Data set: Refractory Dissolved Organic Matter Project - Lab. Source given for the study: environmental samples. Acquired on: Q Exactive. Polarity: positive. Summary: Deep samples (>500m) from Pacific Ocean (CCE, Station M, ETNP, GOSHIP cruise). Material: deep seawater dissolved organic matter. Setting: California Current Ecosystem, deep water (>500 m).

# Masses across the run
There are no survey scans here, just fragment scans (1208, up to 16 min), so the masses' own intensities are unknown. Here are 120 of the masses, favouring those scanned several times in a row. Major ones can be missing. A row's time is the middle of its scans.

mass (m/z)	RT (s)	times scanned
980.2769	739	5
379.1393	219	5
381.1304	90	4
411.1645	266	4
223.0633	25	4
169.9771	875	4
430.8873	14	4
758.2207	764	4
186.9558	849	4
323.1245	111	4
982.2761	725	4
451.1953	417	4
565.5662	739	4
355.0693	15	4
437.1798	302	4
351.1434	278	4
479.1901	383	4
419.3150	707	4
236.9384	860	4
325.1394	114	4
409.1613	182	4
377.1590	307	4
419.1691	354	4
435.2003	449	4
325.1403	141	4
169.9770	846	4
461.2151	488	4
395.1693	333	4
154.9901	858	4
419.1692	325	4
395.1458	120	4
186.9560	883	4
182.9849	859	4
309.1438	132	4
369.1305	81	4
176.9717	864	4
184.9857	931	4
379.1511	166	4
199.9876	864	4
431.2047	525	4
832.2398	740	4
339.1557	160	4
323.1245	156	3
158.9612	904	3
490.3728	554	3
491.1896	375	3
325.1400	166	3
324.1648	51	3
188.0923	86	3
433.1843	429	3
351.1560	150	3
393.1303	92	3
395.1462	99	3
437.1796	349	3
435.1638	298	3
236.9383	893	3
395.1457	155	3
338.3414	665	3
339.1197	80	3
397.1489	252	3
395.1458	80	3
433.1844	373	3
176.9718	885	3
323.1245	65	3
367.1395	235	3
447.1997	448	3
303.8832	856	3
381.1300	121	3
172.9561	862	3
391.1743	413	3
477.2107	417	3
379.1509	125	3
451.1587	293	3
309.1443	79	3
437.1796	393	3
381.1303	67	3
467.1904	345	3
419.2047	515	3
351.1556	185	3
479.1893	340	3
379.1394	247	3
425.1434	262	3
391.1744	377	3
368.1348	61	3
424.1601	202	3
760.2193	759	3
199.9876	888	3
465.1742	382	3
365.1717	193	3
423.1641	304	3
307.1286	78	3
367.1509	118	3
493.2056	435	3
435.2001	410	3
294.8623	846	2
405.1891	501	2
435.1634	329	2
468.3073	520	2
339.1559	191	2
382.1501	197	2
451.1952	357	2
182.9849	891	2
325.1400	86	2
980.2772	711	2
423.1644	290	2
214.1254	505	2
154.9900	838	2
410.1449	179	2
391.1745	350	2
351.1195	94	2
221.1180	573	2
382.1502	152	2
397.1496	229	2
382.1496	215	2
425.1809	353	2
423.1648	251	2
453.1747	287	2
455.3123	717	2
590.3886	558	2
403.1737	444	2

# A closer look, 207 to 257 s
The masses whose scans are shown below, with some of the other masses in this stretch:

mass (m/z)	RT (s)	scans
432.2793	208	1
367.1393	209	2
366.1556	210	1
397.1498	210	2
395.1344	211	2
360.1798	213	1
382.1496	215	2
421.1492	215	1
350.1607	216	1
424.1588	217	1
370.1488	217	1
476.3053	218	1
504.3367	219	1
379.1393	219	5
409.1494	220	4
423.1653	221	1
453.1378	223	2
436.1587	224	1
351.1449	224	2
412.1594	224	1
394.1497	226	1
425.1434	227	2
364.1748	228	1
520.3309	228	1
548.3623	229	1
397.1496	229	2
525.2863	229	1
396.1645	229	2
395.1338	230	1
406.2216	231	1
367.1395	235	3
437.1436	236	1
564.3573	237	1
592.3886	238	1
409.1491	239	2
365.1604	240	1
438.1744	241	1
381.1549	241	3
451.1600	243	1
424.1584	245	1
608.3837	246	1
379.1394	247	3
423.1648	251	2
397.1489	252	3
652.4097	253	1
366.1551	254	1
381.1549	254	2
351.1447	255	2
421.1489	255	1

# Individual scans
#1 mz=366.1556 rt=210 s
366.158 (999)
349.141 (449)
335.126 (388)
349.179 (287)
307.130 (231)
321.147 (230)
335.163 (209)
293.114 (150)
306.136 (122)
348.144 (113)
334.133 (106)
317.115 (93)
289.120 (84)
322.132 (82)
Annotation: Probably not a sample metabolite as such: calcium adduct ion, CaC15H29NO5Na+.

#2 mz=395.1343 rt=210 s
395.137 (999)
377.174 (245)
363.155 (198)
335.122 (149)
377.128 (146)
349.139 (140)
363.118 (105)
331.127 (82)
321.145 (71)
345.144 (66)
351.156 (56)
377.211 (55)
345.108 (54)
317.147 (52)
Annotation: Ion formula probably C19H23O9+. A better scan would help confirm this.

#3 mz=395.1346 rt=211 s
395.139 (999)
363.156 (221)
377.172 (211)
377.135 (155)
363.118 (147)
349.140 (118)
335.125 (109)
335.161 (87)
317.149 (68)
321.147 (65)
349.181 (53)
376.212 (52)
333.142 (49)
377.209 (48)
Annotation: Ion formula probably C19H23O9+. A better scan would help confirm this.

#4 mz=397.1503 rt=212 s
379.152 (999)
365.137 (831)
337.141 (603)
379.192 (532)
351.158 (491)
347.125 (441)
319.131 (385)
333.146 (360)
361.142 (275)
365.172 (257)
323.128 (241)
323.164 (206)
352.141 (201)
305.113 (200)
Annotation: Likely metal adduct ion.

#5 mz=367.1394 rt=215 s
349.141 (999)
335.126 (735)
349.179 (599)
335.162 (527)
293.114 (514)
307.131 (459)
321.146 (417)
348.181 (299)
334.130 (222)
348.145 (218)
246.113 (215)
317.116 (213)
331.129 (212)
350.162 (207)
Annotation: Likely metal adduct ion.

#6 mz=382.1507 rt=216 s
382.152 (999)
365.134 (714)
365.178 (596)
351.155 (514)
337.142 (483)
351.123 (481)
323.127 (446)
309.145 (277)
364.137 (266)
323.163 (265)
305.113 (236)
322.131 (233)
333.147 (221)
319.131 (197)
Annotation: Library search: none. No formula scored well.

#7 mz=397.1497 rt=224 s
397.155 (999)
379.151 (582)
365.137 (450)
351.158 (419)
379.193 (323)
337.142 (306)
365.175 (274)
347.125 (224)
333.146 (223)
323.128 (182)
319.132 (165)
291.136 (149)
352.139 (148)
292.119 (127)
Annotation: Likely metal adduct ion.

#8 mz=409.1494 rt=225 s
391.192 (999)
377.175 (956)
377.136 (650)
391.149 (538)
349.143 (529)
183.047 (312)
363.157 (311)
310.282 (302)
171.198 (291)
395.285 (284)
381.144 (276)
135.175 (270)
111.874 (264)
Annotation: The ion is C20H25O9+. A better scan would help confirm this.

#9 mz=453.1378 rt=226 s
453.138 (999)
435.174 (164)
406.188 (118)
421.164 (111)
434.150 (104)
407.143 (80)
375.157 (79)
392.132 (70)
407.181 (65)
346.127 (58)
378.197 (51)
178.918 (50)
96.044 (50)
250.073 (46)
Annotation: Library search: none. No formula scored well. Small ions: 96.044 C5H6NO+.

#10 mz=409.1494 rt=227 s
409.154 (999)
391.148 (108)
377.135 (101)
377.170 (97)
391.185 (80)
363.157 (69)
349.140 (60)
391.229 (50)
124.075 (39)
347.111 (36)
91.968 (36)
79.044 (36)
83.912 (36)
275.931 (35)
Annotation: The ion is C20H25O9+. A better scan would help confirm this.

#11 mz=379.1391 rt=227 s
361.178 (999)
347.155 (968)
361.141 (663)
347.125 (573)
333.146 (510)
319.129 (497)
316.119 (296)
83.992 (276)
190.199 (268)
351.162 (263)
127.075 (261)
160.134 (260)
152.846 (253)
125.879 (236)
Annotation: Ion formula probably C19H23O8+. A better scan would help confirm this.

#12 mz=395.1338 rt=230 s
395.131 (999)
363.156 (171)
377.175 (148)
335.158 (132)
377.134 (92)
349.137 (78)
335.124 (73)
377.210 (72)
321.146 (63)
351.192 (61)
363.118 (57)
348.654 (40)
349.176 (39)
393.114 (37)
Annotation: Ion formula probably C19H23O9+. A better scan would help confirm this.

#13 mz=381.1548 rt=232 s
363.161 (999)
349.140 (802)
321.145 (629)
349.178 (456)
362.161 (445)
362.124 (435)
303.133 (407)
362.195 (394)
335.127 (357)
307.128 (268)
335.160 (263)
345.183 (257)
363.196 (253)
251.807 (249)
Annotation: Ion formula probably C19H25O8+. A better scan would help confirm this.

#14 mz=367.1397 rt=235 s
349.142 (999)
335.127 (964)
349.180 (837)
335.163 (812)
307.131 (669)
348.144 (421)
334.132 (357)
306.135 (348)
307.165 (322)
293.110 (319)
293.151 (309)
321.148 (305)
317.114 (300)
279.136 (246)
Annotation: Likely metal adduct ion.

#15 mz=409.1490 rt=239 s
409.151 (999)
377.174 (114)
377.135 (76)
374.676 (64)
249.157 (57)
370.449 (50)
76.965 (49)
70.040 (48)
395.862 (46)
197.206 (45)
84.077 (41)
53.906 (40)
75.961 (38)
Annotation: The ion is C20H25O9+. A better scan would help confirm this.

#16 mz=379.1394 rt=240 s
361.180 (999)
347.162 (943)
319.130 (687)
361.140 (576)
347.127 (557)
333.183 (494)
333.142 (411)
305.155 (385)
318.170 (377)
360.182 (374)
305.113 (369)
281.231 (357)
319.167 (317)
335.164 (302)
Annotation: The ion is C19H23O8+. A better scan would help confirm this.

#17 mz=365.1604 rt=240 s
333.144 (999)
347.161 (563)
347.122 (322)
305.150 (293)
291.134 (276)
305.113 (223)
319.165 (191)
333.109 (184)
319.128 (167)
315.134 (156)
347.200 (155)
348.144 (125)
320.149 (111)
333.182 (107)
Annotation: Likely metal adduct ion.

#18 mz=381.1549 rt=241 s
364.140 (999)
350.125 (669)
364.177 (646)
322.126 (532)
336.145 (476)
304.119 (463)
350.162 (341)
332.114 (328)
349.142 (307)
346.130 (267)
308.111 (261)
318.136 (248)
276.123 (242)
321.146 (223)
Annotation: Ion formula probably C19H25O8+. A better scan would help confirm this.

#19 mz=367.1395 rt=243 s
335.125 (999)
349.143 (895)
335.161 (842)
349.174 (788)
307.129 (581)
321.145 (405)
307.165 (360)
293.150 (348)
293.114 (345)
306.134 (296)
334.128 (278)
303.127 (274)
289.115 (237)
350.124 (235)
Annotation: Likely metal adduct ion.

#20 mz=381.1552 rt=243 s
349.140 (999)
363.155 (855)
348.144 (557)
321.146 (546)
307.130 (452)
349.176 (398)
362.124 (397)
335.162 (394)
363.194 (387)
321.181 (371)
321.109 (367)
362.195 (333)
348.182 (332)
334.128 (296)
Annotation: Ion formula probably C19H25O8+. A better scan would help confirm this.

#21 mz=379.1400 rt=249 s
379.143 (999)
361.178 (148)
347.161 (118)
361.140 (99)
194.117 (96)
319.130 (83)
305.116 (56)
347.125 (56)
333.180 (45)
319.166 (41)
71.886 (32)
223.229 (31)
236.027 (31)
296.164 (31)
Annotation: Ion formula probably C19H23O8+. A better scan would help confirm this.

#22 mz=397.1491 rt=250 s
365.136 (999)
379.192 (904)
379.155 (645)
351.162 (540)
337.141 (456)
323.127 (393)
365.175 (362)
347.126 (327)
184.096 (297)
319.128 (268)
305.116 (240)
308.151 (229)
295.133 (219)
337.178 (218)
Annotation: Ion formula probably C19H25O9+. The call may need more than this one scan.

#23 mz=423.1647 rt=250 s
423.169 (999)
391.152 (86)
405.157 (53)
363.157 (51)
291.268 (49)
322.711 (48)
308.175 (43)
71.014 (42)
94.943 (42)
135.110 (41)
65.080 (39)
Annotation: The ion is C21H27O9+. A better scan would help confirm this.

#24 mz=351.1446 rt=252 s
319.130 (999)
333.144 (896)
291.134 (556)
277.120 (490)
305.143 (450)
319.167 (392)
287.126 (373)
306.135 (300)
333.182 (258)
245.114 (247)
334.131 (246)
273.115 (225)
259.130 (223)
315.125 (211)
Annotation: Ion formula probably C18H23O7+. A better scan would help confirm this.

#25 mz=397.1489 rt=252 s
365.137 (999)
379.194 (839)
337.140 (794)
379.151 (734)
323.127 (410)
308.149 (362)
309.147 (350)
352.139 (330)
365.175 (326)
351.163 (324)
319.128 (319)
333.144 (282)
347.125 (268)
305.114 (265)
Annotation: Likely metal adduct ion.

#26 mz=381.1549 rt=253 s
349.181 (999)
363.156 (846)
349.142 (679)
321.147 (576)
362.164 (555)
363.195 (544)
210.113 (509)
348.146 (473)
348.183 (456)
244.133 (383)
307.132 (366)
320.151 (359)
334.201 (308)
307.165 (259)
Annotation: Ion formula probably C19H25O8+. A better scan would help confirm this.

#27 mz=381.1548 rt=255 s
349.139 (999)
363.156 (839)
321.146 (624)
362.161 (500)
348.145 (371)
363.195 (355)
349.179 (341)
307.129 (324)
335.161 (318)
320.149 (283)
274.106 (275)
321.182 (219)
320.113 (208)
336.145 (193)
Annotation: Ion formula probably C19H25O8+. A better scan would help confirm this.

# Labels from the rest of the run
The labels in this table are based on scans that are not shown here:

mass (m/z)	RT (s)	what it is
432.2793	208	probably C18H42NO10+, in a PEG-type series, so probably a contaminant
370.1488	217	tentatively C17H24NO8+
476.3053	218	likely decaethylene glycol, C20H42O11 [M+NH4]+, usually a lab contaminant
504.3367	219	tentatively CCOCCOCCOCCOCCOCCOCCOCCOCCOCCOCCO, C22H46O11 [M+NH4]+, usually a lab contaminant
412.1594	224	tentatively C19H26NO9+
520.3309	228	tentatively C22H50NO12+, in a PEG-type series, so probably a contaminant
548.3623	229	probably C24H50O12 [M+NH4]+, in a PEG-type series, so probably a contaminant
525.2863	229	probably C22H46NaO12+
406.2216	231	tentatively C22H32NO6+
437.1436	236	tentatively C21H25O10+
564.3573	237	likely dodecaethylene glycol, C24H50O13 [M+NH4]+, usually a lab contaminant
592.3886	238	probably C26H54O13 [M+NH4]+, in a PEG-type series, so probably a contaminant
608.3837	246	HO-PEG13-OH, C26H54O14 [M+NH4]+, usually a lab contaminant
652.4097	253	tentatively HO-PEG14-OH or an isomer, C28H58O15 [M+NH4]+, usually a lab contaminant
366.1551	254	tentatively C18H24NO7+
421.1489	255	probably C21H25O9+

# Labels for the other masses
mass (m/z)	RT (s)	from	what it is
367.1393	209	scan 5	probably a metal adduct ion
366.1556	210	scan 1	probably a calcium adduct ion
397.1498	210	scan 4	probably a metal adduct ion
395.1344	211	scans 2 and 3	tentatively C19H23O9+
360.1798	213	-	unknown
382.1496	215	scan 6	unknown
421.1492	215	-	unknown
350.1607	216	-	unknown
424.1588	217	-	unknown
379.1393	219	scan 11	tentatively C19H23O8+
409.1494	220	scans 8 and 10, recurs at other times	probably C20H25O9+ (perhaps background, or a peak's tail)
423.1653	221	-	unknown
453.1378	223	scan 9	unknown
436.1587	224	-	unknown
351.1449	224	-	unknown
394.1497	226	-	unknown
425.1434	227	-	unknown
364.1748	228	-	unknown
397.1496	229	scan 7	probably a metal adduct ion
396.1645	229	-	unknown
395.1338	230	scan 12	tentatively C19H23O9+
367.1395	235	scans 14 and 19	probably a metal adduct ion
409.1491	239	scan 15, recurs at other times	probably C20H25O9+ (perhaps background, or a peak's tail)
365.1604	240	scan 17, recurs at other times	probably a metal adduct ion (perhaps background, or a peak's tail)
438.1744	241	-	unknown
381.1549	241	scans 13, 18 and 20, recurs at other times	tentatively C19H25O8+ (perhaps background, or a peak's tail)
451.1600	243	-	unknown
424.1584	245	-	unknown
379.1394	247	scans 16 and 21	probably C19H23O8+
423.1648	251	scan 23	probably C21H27O9+
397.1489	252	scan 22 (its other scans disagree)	tentatively C19H25O9+
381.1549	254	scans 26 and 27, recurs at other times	tentatively C19H25O8+ (perhaps background, or a peak's tail)
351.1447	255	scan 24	tentatively C18H23O7+